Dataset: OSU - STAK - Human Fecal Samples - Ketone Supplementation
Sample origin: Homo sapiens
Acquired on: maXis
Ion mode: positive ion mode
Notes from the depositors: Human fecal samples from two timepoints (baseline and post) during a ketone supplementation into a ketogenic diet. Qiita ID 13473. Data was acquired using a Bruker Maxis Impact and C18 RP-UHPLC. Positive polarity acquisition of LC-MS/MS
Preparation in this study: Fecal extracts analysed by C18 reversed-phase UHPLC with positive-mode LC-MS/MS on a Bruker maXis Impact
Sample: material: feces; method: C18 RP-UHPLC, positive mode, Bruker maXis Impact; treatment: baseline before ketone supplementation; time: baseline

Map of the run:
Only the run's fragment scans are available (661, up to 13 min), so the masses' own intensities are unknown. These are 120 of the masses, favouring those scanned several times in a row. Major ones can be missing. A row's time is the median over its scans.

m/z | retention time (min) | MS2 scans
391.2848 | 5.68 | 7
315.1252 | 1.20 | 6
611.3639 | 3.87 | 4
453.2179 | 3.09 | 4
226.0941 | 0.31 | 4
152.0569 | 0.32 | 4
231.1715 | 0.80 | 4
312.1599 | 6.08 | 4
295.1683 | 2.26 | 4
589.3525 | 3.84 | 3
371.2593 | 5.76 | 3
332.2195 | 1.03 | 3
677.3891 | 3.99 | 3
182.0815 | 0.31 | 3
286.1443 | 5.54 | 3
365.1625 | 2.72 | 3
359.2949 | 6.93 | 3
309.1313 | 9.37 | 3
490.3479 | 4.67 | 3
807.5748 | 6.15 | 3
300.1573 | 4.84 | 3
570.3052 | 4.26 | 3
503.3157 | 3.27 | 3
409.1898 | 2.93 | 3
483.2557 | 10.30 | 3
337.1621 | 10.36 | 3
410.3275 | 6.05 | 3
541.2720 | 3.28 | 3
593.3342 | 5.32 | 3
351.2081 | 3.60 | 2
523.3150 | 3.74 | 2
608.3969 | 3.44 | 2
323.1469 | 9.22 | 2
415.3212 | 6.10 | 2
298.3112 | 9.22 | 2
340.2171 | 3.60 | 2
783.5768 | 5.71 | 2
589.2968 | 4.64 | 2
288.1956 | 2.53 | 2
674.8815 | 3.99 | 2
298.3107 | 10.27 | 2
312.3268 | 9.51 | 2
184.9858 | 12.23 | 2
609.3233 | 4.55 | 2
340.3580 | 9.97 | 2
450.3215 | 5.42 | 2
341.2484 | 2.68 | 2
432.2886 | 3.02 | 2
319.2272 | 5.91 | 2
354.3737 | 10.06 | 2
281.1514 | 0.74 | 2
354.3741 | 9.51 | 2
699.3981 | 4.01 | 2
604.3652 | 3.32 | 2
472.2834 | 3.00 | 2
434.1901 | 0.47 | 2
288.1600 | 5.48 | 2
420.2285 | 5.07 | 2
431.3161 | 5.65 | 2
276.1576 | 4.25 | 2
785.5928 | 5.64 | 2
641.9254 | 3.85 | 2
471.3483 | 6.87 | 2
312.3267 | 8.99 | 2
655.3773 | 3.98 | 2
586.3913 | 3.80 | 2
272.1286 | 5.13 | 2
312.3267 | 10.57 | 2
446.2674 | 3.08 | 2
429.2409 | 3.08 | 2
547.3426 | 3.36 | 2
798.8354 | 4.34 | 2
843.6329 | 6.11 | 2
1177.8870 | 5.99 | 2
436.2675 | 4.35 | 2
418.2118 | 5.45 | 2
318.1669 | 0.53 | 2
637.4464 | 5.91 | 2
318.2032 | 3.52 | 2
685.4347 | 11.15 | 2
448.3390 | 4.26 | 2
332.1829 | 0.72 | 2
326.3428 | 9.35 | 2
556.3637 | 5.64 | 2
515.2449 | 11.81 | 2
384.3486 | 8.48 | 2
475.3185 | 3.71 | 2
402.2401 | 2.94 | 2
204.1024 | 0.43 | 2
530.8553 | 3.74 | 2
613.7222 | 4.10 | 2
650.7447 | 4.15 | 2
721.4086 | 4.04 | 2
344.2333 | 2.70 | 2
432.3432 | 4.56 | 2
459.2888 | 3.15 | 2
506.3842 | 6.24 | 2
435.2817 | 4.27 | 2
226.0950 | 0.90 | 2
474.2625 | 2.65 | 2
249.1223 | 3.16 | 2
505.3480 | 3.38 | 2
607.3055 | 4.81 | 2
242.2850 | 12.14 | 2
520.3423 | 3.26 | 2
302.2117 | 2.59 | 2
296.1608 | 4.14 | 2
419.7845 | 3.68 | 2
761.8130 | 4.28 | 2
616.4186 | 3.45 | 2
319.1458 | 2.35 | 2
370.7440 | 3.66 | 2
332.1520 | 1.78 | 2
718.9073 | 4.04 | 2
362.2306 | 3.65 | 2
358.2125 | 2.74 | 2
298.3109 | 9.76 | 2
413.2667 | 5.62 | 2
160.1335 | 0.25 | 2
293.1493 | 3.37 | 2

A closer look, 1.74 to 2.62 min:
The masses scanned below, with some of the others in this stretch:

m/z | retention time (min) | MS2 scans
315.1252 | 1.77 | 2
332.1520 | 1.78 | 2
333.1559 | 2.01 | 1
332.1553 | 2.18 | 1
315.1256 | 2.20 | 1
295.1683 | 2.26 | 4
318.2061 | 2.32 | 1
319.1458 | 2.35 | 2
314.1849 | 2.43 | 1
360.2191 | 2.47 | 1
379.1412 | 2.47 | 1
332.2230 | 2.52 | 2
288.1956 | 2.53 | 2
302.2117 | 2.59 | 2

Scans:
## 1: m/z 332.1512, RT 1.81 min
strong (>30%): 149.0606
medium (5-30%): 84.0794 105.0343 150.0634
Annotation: Best ion formula, uncertain: C18H22NO5+. This ion alone may not settle the call.

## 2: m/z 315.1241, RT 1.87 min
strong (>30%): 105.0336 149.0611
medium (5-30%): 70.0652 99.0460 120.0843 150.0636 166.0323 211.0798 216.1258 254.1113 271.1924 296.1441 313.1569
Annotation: Best ion formula, uncertain: C18H19O5+. This scan alone may not settle the call.

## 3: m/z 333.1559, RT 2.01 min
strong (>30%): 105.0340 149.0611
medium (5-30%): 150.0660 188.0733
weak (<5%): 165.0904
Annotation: Best ion formula, uncertain: C16H21N4O4+. This spectrum alone may not be enough to confirm it.

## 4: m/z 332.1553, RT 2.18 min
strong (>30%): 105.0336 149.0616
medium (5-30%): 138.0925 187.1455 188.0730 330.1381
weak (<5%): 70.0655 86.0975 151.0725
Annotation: No annotation.

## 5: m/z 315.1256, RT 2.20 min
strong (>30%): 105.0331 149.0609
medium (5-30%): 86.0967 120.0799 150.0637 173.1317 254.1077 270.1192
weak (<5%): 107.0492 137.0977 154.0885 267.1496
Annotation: Fragments with one fitting formula: 173.1317 C13H17+, 120.0799 C8H10N+, 86.0967 C5H12N+.

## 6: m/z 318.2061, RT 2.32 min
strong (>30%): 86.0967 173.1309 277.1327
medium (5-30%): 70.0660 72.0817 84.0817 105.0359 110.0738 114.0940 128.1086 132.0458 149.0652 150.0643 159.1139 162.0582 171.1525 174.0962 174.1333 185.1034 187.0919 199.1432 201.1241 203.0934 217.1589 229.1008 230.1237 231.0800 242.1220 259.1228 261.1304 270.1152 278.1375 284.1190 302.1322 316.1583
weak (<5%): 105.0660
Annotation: Best ion formula, uncertain: C19H28NO3+. Much of the strong signal is not assigned to this ion.

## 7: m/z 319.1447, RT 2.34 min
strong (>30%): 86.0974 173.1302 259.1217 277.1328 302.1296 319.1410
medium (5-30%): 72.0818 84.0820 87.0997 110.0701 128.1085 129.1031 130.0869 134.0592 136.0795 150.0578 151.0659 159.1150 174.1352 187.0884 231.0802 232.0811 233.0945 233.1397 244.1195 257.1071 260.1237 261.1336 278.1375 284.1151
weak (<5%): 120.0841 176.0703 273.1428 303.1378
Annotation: Neutral losses: C2H2O to 277.1328, C2H4O2 to 259.1217. Fragments with one fitting formula: 130.0869 C6H12NO2+, 86.0974 C5H12N+, 72.0818 C4H10N+.

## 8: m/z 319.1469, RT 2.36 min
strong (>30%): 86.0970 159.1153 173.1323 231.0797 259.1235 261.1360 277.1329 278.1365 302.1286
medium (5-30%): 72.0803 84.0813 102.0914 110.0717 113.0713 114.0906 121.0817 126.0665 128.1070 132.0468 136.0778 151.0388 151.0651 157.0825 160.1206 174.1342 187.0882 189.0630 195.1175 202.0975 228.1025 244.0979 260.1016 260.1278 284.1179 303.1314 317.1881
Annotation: Neutral losses: C2H4O2 to 259.1235. Fragments with one fitting formula: 173.1323 C13H17+, 113.0713 C5H9N2O+, 86.0970 C5H12N+, 84.0813 C5H10N+, 72.0803 C4H10N+.

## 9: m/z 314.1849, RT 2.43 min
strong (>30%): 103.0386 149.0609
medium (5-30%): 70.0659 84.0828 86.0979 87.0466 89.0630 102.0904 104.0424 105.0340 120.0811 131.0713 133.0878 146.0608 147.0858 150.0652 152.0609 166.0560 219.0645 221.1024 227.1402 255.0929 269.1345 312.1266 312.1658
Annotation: Fragments with one fitting formula: 120.0811 C8H10N+, 103.0386 C4H7O3+, 70.0659 C4H8N+.

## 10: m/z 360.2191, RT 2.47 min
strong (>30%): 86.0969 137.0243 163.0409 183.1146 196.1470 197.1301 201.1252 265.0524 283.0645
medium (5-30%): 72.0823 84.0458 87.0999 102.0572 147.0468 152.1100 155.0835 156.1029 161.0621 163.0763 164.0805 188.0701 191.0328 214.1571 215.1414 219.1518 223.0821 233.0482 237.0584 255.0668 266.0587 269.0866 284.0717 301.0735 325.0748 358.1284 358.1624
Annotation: Fragments with one fitting formula: 86.0969 C5H12N+.

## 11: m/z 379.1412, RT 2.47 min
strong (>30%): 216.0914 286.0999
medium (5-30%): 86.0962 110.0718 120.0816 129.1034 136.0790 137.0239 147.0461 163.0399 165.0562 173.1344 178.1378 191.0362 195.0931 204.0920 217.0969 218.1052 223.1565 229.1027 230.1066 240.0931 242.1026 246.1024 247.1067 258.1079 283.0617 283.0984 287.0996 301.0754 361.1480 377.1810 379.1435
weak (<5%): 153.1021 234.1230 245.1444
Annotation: Fragments with one fitting formula: 120.0816 C8H10N+, 86.0962 C5H12N+.

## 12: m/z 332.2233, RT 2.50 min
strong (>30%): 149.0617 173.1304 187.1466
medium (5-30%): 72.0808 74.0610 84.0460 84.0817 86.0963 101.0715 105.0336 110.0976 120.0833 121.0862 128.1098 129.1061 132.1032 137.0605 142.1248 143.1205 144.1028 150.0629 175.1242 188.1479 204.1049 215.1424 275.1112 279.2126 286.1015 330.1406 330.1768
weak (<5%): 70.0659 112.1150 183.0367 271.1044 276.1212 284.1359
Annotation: Fragments with one fitting formula: 144.1028 C7H14NO2+, 137.0605 C8H9O2+, 101.0715 C4H9N2O+, 86.0963 C5H12N+, 84.0817 C5H10N+, 74.0610 C3H8NO+, 72.0808 C4H10N+.

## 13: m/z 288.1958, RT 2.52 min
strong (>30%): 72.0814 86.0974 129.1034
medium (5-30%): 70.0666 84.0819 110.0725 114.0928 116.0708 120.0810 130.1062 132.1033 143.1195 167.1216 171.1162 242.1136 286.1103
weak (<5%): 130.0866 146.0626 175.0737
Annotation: Fragments with one fitting formula: 171.1162 C13H15+, 120.0810 C8H10N+, 116.0708 C5H10NO2+, 86.0974 C5H12N+, 72.0814 C4H10N+.

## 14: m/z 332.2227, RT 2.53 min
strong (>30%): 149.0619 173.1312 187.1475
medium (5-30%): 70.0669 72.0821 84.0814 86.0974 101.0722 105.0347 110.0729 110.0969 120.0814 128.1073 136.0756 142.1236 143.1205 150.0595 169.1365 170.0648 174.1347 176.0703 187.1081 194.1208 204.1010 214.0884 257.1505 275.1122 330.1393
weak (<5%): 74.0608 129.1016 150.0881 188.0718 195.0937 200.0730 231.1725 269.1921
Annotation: Fragments with one fitting formula: 128.1073 C7H14NO+, 120.0814 C8H10N+, 110.0969 C7H12N+, 86.0974 C5H12N+, 84.0814 C5H10N+.

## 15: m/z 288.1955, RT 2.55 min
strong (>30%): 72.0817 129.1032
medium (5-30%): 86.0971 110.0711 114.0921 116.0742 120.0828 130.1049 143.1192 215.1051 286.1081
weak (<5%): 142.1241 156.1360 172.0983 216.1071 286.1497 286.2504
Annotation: Fragments with one fitting formula: 114.0921 C6H12NO+, 86.0971 C5H12N+, 72.0817 C4H10N+.

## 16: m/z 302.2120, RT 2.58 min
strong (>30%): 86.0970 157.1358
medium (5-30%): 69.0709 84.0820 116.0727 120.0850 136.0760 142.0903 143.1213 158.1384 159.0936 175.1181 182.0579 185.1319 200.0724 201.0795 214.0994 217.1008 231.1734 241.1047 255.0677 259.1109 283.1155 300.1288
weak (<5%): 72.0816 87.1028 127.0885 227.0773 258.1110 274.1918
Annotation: Fragments with one fitting formula: 136.0760 C8H10NO+, 86.0970 C5H12N+.

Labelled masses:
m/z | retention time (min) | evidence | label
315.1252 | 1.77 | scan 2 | tentatively C18H19O5+
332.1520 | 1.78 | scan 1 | tentatively C18H22NO5+
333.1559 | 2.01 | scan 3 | tentatively C16H21N4O4+
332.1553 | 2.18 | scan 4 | no label
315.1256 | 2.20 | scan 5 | no label
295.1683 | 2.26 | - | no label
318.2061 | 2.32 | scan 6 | tentatively C19H28NO3+ (the spectrum may be mixed)
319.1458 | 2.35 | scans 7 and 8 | no label
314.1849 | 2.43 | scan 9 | no label
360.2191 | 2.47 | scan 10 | no label
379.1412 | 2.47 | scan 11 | no label
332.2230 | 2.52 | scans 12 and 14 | no label
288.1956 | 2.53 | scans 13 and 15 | no label
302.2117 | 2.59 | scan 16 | no label